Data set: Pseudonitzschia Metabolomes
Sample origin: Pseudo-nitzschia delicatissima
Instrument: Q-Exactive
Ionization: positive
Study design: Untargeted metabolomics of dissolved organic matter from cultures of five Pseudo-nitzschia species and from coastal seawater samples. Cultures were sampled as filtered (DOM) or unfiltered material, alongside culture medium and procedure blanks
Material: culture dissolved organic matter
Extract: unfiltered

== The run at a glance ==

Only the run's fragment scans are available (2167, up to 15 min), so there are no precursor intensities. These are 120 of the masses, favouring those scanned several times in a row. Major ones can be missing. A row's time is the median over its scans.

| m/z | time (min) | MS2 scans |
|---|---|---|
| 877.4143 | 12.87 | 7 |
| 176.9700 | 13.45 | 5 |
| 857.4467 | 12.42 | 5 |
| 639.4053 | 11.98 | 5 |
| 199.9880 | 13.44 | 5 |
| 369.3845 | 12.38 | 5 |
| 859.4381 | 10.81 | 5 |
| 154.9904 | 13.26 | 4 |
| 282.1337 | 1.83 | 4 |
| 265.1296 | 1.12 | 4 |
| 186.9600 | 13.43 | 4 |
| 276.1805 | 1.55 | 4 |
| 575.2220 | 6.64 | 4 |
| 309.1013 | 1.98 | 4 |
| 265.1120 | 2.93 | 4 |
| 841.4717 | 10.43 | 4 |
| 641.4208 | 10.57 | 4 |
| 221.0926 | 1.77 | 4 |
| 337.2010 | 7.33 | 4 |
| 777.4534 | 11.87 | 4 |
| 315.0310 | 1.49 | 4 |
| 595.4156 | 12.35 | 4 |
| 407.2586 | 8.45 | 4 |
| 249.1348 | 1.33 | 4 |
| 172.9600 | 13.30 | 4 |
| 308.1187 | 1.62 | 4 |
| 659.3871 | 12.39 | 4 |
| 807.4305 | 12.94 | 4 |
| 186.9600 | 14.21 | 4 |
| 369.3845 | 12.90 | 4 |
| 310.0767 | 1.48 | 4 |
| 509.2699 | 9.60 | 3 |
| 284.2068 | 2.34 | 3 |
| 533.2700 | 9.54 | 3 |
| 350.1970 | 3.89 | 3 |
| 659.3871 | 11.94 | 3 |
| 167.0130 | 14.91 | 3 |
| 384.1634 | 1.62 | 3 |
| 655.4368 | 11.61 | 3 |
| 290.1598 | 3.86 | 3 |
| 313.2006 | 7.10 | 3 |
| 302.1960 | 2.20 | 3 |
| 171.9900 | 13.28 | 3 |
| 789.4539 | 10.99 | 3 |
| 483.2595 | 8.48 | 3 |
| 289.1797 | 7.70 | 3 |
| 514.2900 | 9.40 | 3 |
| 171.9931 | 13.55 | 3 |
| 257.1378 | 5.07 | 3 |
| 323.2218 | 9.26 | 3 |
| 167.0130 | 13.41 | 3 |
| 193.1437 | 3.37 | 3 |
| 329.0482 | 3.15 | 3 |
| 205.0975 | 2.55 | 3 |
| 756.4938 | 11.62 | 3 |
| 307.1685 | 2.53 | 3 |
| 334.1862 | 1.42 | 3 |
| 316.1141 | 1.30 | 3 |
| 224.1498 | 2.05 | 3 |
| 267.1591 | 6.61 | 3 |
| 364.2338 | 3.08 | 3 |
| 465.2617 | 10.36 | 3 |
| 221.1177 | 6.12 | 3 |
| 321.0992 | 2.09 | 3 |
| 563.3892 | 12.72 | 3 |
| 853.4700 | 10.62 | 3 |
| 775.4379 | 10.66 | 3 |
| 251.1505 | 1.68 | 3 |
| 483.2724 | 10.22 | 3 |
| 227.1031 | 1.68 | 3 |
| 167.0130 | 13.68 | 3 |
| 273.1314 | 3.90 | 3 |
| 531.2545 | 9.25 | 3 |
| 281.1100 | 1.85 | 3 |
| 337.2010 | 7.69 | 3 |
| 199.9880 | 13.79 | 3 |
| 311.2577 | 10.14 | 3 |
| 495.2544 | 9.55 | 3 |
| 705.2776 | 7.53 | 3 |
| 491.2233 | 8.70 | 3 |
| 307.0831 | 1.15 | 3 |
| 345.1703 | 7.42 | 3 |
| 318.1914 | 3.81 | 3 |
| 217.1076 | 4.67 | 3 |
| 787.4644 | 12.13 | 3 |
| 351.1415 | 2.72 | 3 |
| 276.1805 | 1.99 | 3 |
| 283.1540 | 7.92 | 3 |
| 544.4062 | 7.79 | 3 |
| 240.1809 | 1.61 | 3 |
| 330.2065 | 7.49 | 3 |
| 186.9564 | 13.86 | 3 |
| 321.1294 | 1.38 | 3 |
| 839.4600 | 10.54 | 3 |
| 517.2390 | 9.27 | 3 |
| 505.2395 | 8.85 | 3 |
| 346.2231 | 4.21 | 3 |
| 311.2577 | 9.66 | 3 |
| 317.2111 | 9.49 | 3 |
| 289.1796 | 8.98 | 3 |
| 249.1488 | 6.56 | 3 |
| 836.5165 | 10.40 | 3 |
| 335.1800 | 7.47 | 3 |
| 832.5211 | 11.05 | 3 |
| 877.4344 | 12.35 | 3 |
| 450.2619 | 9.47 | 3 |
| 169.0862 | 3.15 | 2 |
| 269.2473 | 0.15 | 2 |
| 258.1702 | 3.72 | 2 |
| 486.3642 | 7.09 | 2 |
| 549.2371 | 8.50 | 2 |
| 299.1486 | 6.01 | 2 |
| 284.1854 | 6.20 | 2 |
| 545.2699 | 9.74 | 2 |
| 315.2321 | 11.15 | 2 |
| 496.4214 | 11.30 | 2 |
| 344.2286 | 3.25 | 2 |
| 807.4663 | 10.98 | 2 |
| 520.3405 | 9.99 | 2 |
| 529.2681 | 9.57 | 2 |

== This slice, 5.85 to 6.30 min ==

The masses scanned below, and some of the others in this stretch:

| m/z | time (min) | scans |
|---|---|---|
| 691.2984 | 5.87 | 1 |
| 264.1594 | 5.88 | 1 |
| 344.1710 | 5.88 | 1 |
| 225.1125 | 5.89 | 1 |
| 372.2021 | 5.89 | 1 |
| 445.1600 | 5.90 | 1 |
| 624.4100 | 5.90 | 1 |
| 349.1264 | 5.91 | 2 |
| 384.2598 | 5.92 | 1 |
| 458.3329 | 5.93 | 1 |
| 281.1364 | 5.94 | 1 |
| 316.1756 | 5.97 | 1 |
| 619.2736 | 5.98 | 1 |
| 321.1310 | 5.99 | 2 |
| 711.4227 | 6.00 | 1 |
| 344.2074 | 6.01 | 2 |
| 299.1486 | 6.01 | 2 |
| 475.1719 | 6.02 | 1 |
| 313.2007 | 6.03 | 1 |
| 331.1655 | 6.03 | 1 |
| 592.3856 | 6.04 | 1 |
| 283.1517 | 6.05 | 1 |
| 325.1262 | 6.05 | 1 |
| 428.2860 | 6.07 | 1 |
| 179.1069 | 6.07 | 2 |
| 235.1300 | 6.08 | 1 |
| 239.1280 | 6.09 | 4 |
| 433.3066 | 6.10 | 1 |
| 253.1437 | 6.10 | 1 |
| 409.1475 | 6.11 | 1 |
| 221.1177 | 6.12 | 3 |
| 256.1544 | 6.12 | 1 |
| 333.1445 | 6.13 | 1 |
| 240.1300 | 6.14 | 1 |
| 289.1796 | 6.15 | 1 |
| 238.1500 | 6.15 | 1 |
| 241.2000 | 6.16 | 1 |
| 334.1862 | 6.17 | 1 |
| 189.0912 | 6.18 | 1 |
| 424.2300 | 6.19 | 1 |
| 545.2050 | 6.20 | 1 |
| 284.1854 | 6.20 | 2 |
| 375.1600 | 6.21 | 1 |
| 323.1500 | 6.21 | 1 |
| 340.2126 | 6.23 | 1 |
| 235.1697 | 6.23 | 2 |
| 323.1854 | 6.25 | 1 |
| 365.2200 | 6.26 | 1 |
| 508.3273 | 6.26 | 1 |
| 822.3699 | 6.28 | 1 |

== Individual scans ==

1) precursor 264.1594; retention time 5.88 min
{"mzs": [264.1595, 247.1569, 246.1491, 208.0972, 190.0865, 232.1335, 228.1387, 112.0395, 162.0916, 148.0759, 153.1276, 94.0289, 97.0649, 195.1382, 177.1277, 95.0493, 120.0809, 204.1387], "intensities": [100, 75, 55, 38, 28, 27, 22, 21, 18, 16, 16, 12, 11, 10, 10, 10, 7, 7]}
Ion formula C15H22NO3+; adduct and structure open. Confidence 1.00.
Assigned peaks:
- m/z 94.0289 C5H4NO+
- m/z 95.0493 C6H7O+
- m/z 97.0649 C6H9O+
- m/z 112.0395 C5H6NO2+
- m/z 120.0809 C8H10N+
- m/z 148.0759 C9H10NO+
- m/z 153.1276 C10H17O+
- m/z 162.0916 C10H12NO+
- m/z 177.1277 C12H17O+ loss of C3H5NO2
- m/z 190.0865 C11H12NO2+ loss of C4H10O
- m/z 195.1382 C12H19O2+ loss of C3H3NO
- m/z 204.1387 C13H18NO+ loss of C2H4O2
- m/z 208.0972 C11H14NO3+ loss of C4H8
- m/z 228.1387 C15H18NO+ loss of 2 H2O
- m/z 232.1335 C14H18NO2+ loss of CH4O
- m/z 246.1491 C15H20NO2+ loss of H2O
- m/z 247.1569 C15H21NO2+•
- m/z 264.1595 C15H22NO3+ (precursor)

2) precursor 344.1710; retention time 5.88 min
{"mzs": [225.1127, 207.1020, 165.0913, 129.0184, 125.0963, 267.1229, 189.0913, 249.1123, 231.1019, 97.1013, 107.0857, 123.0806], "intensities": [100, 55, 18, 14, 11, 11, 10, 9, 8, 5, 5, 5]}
Likely formula C16H22O7 ([M+NH4]+, ion C16H26NO7+). Confidence 0.99.
Assigned peaks:
- m/z 97.1013 C7H13+
- m/z 107.0857 C8H11+
- m/z 123.0806 C8H11O+
- m/z 125.0963 C8H13O+
- m/z 129.0184 C5H5O4+
- m/z 165.0913 C10H13O2+
- m/z 189.0913 C12H13O2+
- m/z 207.1020 C12H15O3+
- m/z 225.1127 C12H17O4+
- m/z 231.1019 C14H15O3+
- m/z 249.1123 C14H17O4+
- m/z 267.1229 C14H19O5+ loss of C2H7NO2

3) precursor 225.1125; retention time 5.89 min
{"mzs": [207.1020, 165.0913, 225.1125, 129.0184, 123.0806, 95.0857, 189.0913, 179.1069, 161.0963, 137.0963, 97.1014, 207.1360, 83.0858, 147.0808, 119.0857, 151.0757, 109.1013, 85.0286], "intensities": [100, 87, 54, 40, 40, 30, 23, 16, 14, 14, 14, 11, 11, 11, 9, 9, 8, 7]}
Ion formula C12H17O4+; adduct and structure open. Confidence 1.00.
Assigned peaks:
- m/z 83.0858 C6H11+
- m/z 85.0286 C4H5O2+
- m/z 95.0857 C7H11+
- m/z 97.1014 C7H13+
- m/z 109.1013 C8H13+
- m/z 119.0857 C9H11+
- m/z 123.0806 C8H11O+
- m/z 129.0184 C5H5O4+ loss of C7H12
- m/z 137.0963 C9H13O+ loss of C3H4O3
- m/z 147.0808 C10H11O+ loss of C2H6O3
- m/z 151.0757 C9H11O2+ loss of C3H6O2
- m/z 161.0963 C11H13O+ loss of CH2O2 + H2O
- m/z 165.0913 C10H13O2+ loss of C2H4O2
- m/z 179.1069 C11H15O2+ loss of CH2O2
- m/z 189.0913 C12H13O2+ loss of 2 H2O
- m/z 207.1020 C12H15O3+ loss of H2O
- m/z 225.1125 C12H17O4+ (precursor)

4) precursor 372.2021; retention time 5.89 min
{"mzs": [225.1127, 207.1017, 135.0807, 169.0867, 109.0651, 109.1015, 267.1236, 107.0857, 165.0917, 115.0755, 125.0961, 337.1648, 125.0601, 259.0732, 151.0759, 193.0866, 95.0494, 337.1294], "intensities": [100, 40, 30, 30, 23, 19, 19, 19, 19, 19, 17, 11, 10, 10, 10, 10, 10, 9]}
Best ion formula, uncertain: C18H30NO7+. Confidence 0.76.
Assigned peaks:
- m/z 95.0494 C6H7O+
- m/z 107.0857 C8H11+
- m/z 109.0651 C7H9O+
- m/z 109.1015 C8H13+
- m/z 115.0755 C6H11O2+
- m/z 125.0601 C7H9O2+
- m/z 125.0961 C8H13O+
- m/z 135.0807 C9H11O+
- m/z 151.0759 C9H11O2+
- m/z 165.0917 C10H13O2+
- m/z 169.0867 C9H13O3+
- m/z 193.0866 C11H13O3+
- m/z 207.1017 C12H15O3+
- m/z 225.1127 C12H17O4+
- m/z 267.1236 C14H19O5+
- m/z 337.1648 C18H25O6+ loss of H2O + NH3

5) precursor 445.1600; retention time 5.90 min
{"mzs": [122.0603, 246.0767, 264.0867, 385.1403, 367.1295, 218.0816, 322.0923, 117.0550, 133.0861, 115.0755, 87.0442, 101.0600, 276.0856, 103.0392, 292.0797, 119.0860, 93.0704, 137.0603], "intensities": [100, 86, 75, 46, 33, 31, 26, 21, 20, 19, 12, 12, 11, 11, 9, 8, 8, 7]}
Small ions: 137.0603 C8H9O2+, 133.0861 C6H13O3+, 122.0603 C7H8NO+, 119.0860 C9H11+, 117.0550 C5H9O3+, 115.0755 C6H11O2+, 103.0392 C4H7O3+, 101.0600 C5H9O2+, 93.0704 C7H9+, 87.0442 C4H7O2+. Commonly read as 133.0861 (polyethylene glycol unit), though other structures fit. Ranked ion formulas (unconfirmed): C22H25N2O8+, score 0.10.

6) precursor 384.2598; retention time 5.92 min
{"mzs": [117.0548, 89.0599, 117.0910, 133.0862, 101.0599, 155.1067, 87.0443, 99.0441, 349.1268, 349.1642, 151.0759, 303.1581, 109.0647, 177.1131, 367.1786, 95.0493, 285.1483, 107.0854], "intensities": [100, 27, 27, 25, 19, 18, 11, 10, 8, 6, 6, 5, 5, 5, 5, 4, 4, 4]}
Likely formula C17H34O8 ([M+NH4]+, ion C17H38NO8+). Confidence 0.94.
Assigned peaks:
- m/z 87.0443 C4H7O2+
- m/z 89.0599 C4H9O2+
- m/z 95.0493 C6H7O+
- m/z 99.0441 C5H7O2+
- m/z 101.0599 C5H9O2+
- m/z 107.0854 C8H11+
- m/z 109.0647 C7H9O+
- m/z 117.0548 C5H9O3+
- m/z 117.0910 C6H13O2+
- m/z 133.0862 C6H13O3+
- m/z 151.0759 C9H11O2+
- m/z 155.1067 C9H15O2+
- m/z 177.1131 C8H17O4+

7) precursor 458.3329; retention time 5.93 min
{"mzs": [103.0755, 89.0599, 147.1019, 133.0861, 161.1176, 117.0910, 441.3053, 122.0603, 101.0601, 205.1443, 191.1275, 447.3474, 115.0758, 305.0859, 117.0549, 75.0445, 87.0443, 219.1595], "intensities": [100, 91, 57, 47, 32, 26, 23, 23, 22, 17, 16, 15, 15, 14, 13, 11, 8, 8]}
Ion formula C21H48NO9+; adduct and structure open. Confidence 0.93.
Assigned peaks:
- m/z 75.0445 C3H7O2+
- m/z 87.0443 C4H7O2+
- m/z 89.0599 C4H9O2+
- m/z 101.0601 C5H9O2+
- m/z 103.0755 C5H11O2+
- m/z 115.0758 C6H11O2+
- m/z 117.0549 C5H9O3+
- m/z 117.0910 C6H13O2+
- m/z 133.0861 C6H13O3+
- m/z 147.1019 C7H15O3+
- m/z 161.1176 C8H17O3+
- m/z 191.1275 C9H19O4+
- m/z 205.1443 C10H21O4+
- m/z 219.1595 C11H23O4+
- m/z 441.3053 C21H45O9+ loss of NH3

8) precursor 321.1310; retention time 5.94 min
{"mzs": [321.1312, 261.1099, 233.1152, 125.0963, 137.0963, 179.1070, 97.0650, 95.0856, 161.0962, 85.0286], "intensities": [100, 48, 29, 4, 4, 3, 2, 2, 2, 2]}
Likely formula C15H22O6 ([M+Na]+, ion C15H22NaO6+). Confidence 0.94.
Assigned peaks:
- m/z 85.0286 C4H5O2+
- m/z 95.0856 C7H11+
- m/z 97.0650 C6H9O+
- m/z 125.0963 C8H13O+
- m/z 137.0963 C9H13O+
- m/z 161.0962 C11H13O+
- m/z 179.1070 C11H15O2+
- m/z 233.1152 C12H18NaO3+ loss of C3H4O3
- m/z 261.1099 C13H18NaO4+ loss of C2H4O2
- m/z 321.1312 C15H22NaO6+ (precursor)

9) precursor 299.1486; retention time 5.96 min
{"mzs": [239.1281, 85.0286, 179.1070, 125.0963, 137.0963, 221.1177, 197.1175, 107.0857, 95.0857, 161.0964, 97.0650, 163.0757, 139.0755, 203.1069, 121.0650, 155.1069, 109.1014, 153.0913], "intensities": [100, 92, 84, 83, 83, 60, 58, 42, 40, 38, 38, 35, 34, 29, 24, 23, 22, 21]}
Comes out with scan 8, and the two masses fit one molecule, C15H22O6, as [M+Na]+ there and [M+H]+ here. The ion is then C15H23O6+.
Assigned peaks:
- m/z 85.0286 C4H5O2+
- m/z 95.0857 C7H11+
- m/z 97.0650 C6H9O+
- m/z 107.0857 C8H11+
- m/z 109.1014 C8H13+
- m/z 121.0650 C8H9O+
- m/z 125.0963 C8H13O+
- m/z 137.0963 C9H13O+
- m/z 139.0755 C8H11O2+
- m/z 153.0913 C9H13O2+
- m/z 155.1069 C9H15O2+
- m/z 161.0964 C11H13O+
- m/z 163.0757 C10H11O2+
- m/z 179.1070 C11H15O2+
- m/z 197.1175 C11H17O3+
- m/z 203.1069 C13H15O2+
- m/z 221.1177 C13H17O3+ loss of C2H6O3
- m/z 239.1281 C13H19O4+ loss of C2H4O2

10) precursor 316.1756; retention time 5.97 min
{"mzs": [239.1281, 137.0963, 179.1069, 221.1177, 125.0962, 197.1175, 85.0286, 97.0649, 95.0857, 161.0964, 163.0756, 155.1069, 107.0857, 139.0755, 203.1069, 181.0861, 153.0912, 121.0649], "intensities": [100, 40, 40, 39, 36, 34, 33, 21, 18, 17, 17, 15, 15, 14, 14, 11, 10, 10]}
Comes out with scan 8, and the two masses fit one molecule, C15H22O6, as [M+Na]+ there and [M+NH4]+ here. The ion is then C15H26NO6+.
Assigned peaks:
- m/z 85.0286 C4H5O2+
- m/z 95.0857 C7H11+
- m/z 97.0649 C6H9O+
- m/z 107.0857 C8H11+
- m/z 121.0649 C8H9O+
- m/z 125.0962 C8H13O+
- m/z 137.0963 C9H13O+
- m/z 139.0755 C8H11O2+
- m/z 153.0912 C9H13O2+
- m/z 155.1069 C9H15O2+
- m/z 161.0964 C11H13O+
- m/z 163.0756 C10H11O2+
- m/z 179.1069 C11H15O2+
- m/z 181.0861 C10H13O3+
- m/z 197.1175 C11H17O3+
- m/z 203.1069 C13H15O2+
- m/z 221.1177 C13H17O3+
- m/z 239.1281 C13H19O4+ loss of C2H7NO2

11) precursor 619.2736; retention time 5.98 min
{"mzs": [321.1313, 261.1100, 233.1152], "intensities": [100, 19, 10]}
Elutes with scan 8, and the two masses fit one molecule, C15H22O6, as [M+Na]+ there and [2M+Na]+ here. So this ion is probably C30H44NaO12+.
Assigned peaks:
- m/z 233.1152 C12H18NaO3+
- m/z 261.1100 C13H18NaO4+
- m/z 321.1313 C15H22NaO6+

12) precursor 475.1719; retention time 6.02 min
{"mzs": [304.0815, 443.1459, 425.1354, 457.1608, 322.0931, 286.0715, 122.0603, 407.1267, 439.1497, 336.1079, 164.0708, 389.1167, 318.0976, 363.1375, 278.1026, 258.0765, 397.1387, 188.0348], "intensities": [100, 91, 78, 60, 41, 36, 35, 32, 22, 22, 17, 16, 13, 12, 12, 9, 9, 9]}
Likely formula C23H26N2O9 ([M+H]+, ion C23H27N2O9+). Confidence 0.93.
Assigned peaks:
- m/z 122.0603 C7H8NO+
- m/z 164.0708 C9H10NO2+
- m/z 188.0348 C10H6NO3+
- m/z 258.0765 C14H12NO4+
- m/z 278.1026 C14H16NO5+
- m/z 286.0715 C15H12NO5+
- m/z 304.0815 C15H14NO6+
- m/z 318.0976 C16H16NO6+
- m/z 322.0931 C15H16NO7+
- m/z 336.1079 C16H18NO7+
- m/z 397.1387 C21H21N2O6+ loss of C2H6O3
- m/z 425.1354 C22H21N2O7+
- m/z 439.1497 C23H23N2O7+ loss of 2 H2O
- m/z 443.1459 C22H23N2O8+ loss of CH4O
- m/z 457.1608 C23H25N2O8+ loss of H2O

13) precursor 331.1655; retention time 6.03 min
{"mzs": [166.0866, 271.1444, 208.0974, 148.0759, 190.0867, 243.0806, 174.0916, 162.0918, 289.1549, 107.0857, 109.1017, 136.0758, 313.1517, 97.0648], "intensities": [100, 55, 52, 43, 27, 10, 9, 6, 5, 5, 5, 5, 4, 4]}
Best ion formula, uncertain: C18H23N2O4+. Confidence 0.81.
Assigned peaks:
- m/z 97.0648 C6H9O+
- m/z 107.0857 C8H11+
- m/z 109.1017 C8H13+
- m/z 136.0758 C8H10NO+
- m/z 148.0759 C9H10NO+
- m/z 162.0918 C10H12NO+
- m/z 166.0866 C9H12NO2+
- m/z 174.0916 C11H12NO+
- m/z 190.0867 C11H12NO2+
- m/z 208.0974 C11H14NO3+
- m/z 271.1444 C16H19N2O2+ loss of C2H4O2
- m/z 289.1549 C16H21N2O3+ loss of C2H2O

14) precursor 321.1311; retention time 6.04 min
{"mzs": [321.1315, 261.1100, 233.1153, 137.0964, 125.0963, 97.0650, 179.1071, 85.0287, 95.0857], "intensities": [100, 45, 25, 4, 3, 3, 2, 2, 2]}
Likely formula C15H22O6 ([M+Na]+, ion C15H22NaO6+). Confidence 0.94.
Assigned peaks:
- m/z 85.0287 C4H5O2+
- m/z 95.0857 C7H11+
- m/z 97.0650 C6H9O+
- m/z 125.0963 C8H13O+
- m/z 137.0964 C9H13O+
- m/z 179.1071 C11H15O2+
- m/z 233.1153 C12H18NaO3+ loss of C3H4O3
- m/z 261.1100 C13H18NaO4+ loss of C2H4O2
- m/z 321.1315 C15H22NaO6+ (precursor)

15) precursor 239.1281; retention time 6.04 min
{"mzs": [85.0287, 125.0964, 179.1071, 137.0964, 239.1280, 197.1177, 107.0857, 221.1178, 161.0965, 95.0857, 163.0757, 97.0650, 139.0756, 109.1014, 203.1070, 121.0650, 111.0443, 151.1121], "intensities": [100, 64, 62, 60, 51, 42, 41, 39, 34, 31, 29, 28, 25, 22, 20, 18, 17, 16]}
Ion formula C13H19O4+; adduct and structure open. Confidence 1.00.
Assigned peaks:
- m/z 85.0287 C4H5O2+
- m/z 95.0857 C7H11+
- m/z 97.0650 C6H9O+
- m/z 107.0857 C8H11+
- m/z 109.1014 C8H13+
- m/z 111.0443 C6H7O2+
- m/z 121.0650 C8H9O+
- m/z 125.0964 C8H13O+
- m/z 137.0964 C9H13O+
- m/z 139.0756 C8H11O2+
- m/z 151.1121 C10H15O+ loss of C3H4O3
- m/z 161.0965 C11H13O+ loss of C2H6O3
- m/z 163.0757 C10H11O2+ loss of C3H8O2
- m/z 179.1071 C11H15O2+ loss of C2H4O2
- m/z 197.1177 C11H17O3+ loss of C2H2O
- m/z 203.1070 C13H15O2+ loss of 2 H2O
- m/z 221.1178 C13H17O3+ loss of H2O
- m/z 239.1280 C13H19O4+ (precursor)

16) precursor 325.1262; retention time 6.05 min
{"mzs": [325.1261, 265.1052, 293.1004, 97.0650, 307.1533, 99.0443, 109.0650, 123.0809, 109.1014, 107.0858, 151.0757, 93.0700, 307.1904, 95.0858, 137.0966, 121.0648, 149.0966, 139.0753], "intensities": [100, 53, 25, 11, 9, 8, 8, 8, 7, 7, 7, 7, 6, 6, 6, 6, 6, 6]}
Likely formula C14H22O7 ([M+Na]+, ion C14H22NaO7+). Confidence 0.95.
Assigned peaks:
- m/z 93.0700 C7H9+
- m/z 95.0858 C7H11+
- m/z 97.0650 C6H9O+
- m/z 99.0443 C5H7O2+
- m/z 107.0858 C8H11+
- m/z 109.0650 C7H9O+
- m/z 109.1014 C8H13+
- m/z 121.0648 C8H9O+
- m/z 123.0809 C8H11O+
- m/z 137.0966 C9H13O+
- m/z 139.0753 C8H11O2+
- m/z 149.0966 C10H13O+
- m/z 151.0757 C9H11O2+
- m/z 265.1052 C12H18NaO5+ loss of C2H4O2
- m/z 293.1004 C13H18NaO6+ loss of CH4O
- m/z 325.1261 C14H22NaO7+ (precursor)

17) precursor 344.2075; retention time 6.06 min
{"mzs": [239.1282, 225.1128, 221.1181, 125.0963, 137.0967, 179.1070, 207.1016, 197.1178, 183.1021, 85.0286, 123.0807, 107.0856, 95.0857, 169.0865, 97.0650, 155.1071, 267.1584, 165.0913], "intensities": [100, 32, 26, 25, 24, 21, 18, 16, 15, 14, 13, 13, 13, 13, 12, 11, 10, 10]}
Likely formula C17H26O6 ([M+NH4]+, ion C17H30NO6+). Confidence 0.78.
Assigned peaks:
- m/z 85.0286 C4H5O2+
- m/z 95.0857 C7H11+
- m/z 97.0650 C6H9O+
- m/z 107.0856 C8H11+
- m/z 123.0807 C8H11O+
- m/z 125.0963 C8H13O+
- m/z 137.0967 C9H13O+
- m/z 155.1071 C9H15O2+
- m/z 165.0913 C10H13O2+
- m/z 169.0865 C9H13O3+
- m/z 179.1070 C11H15O2+
- m/z 183.1021 C10H15O3+
- m/z 197.1178 C11H17O3+
- m/z 225.1128 C12H17O4+
- m/z 239.1282 C13H19O4+

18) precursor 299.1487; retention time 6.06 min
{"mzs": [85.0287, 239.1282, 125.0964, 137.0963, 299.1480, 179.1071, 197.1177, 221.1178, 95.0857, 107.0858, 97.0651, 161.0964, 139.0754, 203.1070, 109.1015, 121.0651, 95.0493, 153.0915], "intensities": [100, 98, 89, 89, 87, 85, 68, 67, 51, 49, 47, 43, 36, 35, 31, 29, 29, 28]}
Appears at about the same time as scan 8, and the two masses fit one molecule, C15H22O6, as [M+Na]+ there and [M+H]+ here. So this ion is probably C15H23O6+.
Assigned peaks:
- m/z 85.0287 C4H5O2+
- m/z 95.0493 C6H7O+
- m/z 95.0857 C7H11+
- m/z 97.0651 C6H9O+
- m/z 107.0858 C8H11+
- m/z 109.1015 C8H13+
- m/z 121.0651 C8H9O+
- m/z 125.0964 C8H13O+
- m/z 137.0963 C9H13O+
- m/z 139.0754 C8H11O2+
- m/z 153.0915 C9H13O2+
- m/z 161.0964 C11H13O+
- m/z 179.1071 C11H15O2+
- m/z 197.1177 C11H17O3+
- m/z 203.1070 C13H15O2+
- m/z 221.1178 C13H17O3+ loss of C2H6O3
- m/z 239.1282 C13H19O4+ loss of C2H4O2
- m/z 299.1480 C15H23O6+ (precursor)

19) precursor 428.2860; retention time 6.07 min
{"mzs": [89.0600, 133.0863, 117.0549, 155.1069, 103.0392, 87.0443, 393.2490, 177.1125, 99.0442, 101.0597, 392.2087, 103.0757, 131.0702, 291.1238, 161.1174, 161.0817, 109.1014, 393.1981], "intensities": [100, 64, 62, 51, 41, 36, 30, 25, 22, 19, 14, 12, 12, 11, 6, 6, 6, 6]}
Likely formula C19H38O9 ([M+NH4]+, ion C19H42NO9+). Confidence 0.92.
Assigned peaks:
- m/z 87.0443 C4H7O2+
- m/z 89.0600 C4H9O2+
- m/z 99.0442 C5H7O2+
- m/z 101.0597 C5H9O2+
- m/z 103.0392 C4H7O3+
- m/z 103.0757 C5H11O2+
- m/z 109.1014 C8H13+
- m/z 117.0549 C5H9O3+
- m/z 131.0702 C6H11O3+
- m/z 133.0863 C6H13O3+
- m/z 155.1069 C9H15O2+
- m/z 161.0817 C7H13O4+
- m/z 161.1174 C8H17O3+
- m/z 177.1125 C8H17O4+
- m/z 393.2490 C19H37O8+ loss of H2O + NH3

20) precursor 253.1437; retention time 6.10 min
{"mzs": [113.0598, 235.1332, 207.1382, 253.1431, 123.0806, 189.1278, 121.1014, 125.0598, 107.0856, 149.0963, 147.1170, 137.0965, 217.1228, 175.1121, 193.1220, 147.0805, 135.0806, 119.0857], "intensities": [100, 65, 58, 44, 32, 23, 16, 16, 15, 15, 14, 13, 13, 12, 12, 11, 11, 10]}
Ion formula C14H21O4+; adduct and structure open. Confidence 0.99.
Assigned peaks:
- m/z 107.0856 C8H11+
- m/z 113.0598 C6H9O2+
- m/z 119.0857 C9H11+
- m/z 121.1014 C9H13+
- m/z 123.0806 C8H11O+
- m/z 125.0598 C7H9O2+
- m/z 135.0806 C9H11O+
- m/z 137.0965 C9H13O+
- m/z 147.0805 C10H11O+
- m/z 147.1170 C11H15+
- m/z 149.0963 C10H13O+
- m/z 175.1121 C12H15O+ loss of C2H6O3
- m/z 189.1278 C13H17O+ loss of CH2O2 + H2O
- m/z 193.1220 C12H17O2+ loss of C2H4O2
- m/z 207.1382 C13H19O2+ loss of CH2O2
- m/z 217.1228 C14H17O2+ loss of 2 H2O
- m/z 235.1332 C14H19O3+ loss of H2O
- m/z 253.1431 C14H21O4+ (precursor)

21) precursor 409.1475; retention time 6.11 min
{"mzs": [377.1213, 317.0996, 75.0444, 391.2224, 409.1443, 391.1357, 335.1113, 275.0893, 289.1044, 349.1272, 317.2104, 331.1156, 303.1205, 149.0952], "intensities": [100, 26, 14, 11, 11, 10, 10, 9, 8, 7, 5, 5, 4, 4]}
Likely formula C18H26O9 ([M+Na]+, ion C18H26NaO9+). Confidence 0.93.
Assigned peaks:
- m/z 75.0444 C3H7O2+
- m/z 275.0893 C13H16NaO5+
- m/z 289.1044 C14H18NaO5+
- m/z 303.1205 C15H20NaO5+
- m/z 317.0996 C15H18NaO6+ loss of C3H8O3
- m/z 331.1156 C16H20NaO6+ loss of C2H6O3
- m/z 335.1113 C15H20NaO7+ loss of C3H6O2
- m/z 349.1272 C16H22NaO7+ loss of C2H4O2
- m/z 377.1213 C17H22NaO8+ loss of CH4O
- m/z 391.1357 C18H24NaO8+ loss of H2O
- m/z 409.1443 C18H26NaO9+ (precursor)

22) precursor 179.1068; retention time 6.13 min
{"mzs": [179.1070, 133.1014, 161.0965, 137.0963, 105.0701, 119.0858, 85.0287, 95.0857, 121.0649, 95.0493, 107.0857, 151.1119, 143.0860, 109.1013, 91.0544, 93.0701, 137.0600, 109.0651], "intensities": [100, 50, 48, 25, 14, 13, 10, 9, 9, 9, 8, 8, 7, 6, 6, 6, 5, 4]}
Ion formula C11H15O2+; adduct and structure open. Confidence 1.00.
Assigned peaks:
- m/z 85.0287 C4H5O2+ loss of C7H10
- m/z 91.0544 C7H7+ loss of C4H8O2
- m/z 93.0701 C7H9+ loss of C4H6O2
- m/z 95.0493 C6H7O+ loss of C5H8O
- m/z 95.0857 C7H11+ loss of C4H4O2
- m/z 105.0701 C8H9+ loss of C3H6O2
- m/z 107.0857 C8H11+ loss of C3H4O2
- m/z 109.0651 C7H9O+ loss of C4H6O
- m/z 109.1013 C8H13+ loss of C3H2O2
- m/z 119.0858 C9H11+ loss of C2H4O2
- m/z 121.0649 C8H9O+ loss of C3H6O
- m/z 133.1014 C10H13+ loss of CH2O2
- m/z 137.0600 C8H9O2+ loss of C3H6
- m/z 137.0963 C9H13O+ loss of C2H2O
- m/z 143.0860 C11H11+ loss of 2 H2O
- m/z 151.1119 C10H15O+ loss of CO
- m/z 161.0965 C11H13O+ loss of H2O
- m/z 179.1070 C11H15O2+ (precursor)

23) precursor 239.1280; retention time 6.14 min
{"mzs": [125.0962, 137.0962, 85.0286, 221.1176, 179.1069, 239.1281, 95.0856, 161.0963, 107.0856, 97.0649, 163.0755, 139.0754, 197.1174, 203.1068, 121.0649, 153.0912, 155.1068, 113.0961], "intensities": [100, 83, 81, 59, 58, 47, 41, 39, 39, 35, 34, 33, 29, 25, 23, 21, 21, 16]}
Ion formula C13H19O4+; adduct and structure open. Confidence 1.00.
Assigned peaks:
- m/z 85.0286 C4H5O2+
- m/z 95.0856 C7H11+
- m/z 97.0649 C6H9O+
- m/z 107.0856 C8H11+
- m/z 113.0961 C7H13O+
- m/z 121.0649 C8H9O+
- m/z 125.0962 C8H13O+
- m/z 137.0962 C9H13O+
- m/z 139.0754 C8H11O2+
- m/z 153.0912 C9H13O2+ loss of C4H6O2
- m/z 155.1068 C9H15O2+ loss of C4H4O2
- m/z 161.0963 C11H13O+ loss of C2H6O3
- m/z 163.0755 C10H11O2+ loss of C3H8O2
- m/z 179.1069 C11H15O2+ loss of C2H4O2
- m/z 197.1174 C11H17O3+ loss of C2H2O
- m/z 203.1068 C13H15O2+ loss of 2 H2O
- m/z 221.1176 C13H17O3+ loss of H2O
- m/z 239.1281 C13H19O4+ (precursor)

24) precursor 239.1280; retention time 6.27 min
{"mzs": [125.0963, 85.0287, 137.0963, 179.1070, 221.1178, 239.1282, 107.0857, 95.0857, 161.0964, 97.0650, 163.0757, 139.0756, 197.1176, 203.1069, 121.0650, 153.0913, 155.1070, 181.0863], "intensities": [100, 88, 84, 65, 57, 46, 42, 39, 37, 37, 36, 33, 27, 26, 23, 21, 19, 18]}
Ion formula C13H19O4+; adduct and structure open. Confidence 1.00.
Assigned peaks:
- m/z 85.0287 C4H5O2+
- m/z 95.0857 C7H11+
- m/z 97.0650 C6H9O+
- m/z 107.0857 C8H11+
- m/z 121.0650 C8H9O+
- m/z 125.0963 C8H13O+
- m/z 137.0963 C9H13O+
- m/z 139.0756 C8H11O2+
- m/z 153.0913 C9H13O2+ loss of C4H6O2
- m/z 155.1070 C9H15O2+ loss of C4H4O2
- m/z 161.0964 C11H13O+ loss of C2H6O3
- m/z 163.0757 C10H11O2+ loss of C3H8O2
- m/z 179.1070 C11H15O2+ loss of C2H4O2
- m/z 181.0863 C10H13O3+ loss of C3H6O
- m/z 197.1176 C11H17O3+ loss of C2H2O
- m/z 203.1069 C13H15O2+ loss of 2 H2O
- m/z 221.1178 C13H17O3+ loss of H2O
- m/z 239.1282 C13H19O4+ (precursor)

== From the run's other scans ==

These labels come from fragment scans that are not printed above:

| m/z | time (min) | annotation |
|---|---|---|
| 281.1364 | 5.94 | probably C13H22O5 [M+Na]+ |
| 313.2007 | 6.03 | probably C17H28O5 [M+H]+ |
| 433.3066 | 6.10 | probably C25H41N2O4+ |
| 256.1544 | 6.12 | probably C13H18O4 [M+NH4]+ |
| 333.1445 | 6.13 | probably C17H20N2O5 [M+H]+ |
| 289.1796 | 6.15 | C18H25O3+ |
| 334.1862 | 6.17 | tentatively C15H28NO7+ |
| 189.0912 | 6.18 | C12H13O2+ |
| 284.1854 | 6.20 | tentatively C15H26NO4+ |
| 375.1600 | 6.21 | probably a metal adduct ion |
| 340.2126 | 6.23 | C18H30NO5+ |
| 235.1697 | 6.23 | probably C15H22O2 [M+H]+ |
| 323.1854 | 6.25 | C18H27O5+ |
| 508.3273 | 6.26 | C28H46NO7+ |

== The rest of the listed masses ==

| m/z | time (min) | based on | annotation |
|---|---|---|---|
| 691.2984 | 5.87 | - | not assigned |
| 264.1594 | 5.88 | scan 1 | C15H22NO3+ |
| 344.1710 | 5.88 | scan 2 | probably C16H22O7 [M+NH4]+ |
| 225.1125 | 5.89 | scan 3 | C12H17O4+ |
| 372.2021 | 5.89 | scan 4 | tentatively C18H30NO7+ |
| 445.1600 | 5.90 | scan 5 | not assigned |
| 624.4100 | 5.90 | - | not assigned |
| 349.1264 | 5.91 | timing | probably [M+Na]+ of the molecule that gives 344.1710 (C16H22O7) |
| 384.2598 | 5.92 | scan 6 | probably C17H34O8 [M+NH4]+ |
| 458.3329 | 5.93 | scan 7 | C21H48NO9+ |
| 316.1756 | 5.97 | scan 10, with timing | probably [M+NH4]+ of the molecule that gives 299.1486 (C15H22O6) |
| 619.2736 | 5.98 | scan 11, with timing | probably [2M+Na]+ of the molecule that gives 299.1486 (C15H22O6) |
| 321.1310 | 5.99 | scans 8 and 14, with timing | probably [M+Na]+ of the molecule that gives 299.1486 (C15H22O6) |
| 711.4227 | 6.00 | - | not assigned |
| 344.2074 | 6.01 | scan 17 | probably C17H26O6 [M+NH4]+ |
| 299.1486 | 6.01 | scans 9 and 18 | probably C15H22O6 [M+H]+ |
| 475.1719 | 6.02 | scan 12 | probably C23H26N2O9 [M+H]+ |
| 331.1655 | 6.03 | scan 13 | tentatively C18H23N2O4+ |
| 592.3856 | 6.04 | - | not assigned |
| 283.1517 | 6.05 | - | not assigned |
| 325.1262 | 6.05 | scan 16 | probably C14H22O7 [M+Na]+ |
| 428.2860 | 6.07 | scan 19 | probably C19H38O9 [M+NH4]+ |
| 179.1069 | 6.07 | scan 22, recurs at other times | C11H15O2+ (perhaps background, or a peak's tail) |
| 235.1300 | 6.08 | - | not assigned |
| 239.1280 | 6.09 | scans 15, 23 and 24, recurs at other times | C13H19O4+ (perhaps background, or a peak's tail) |
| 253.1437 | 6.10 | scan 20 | C14H21O4+ |
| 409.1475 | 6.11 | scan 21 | probably C18H26O9 [M+Na]+ |
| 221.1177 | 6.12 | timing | probably [M+H-H2O]+ of the molecule that gives 256.1544 (C13H18O4) |
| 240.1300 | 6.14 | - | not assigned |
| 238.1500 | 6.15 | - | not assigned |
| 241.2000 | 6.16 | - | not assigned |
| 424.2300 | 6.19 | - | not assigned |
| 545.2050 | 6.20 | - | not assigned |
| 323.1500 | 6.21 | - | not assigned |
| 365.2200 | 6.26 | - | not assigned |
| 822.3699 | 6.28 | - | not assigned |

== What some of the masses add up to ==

- At 5.88 min, 2 masses probably come from one molecule, C16H22O7: 344.1710 [M+NH4]+ and 349.1264 [M+Na]+.
- At 6.01 min, 4 masses probably come from one molecule, C15H22O6: 299.1486 [M+H]+, 321.1310 [M+Na]+, 316.1756 [M+NH4]+ and 619.2736 [2M+Na]+.
- At 6.12 min, 2 masses probably come from one molecule, C13H18O4: 256.1544 [M+NH4]+ and 221.1177 [M+H-H2O]+.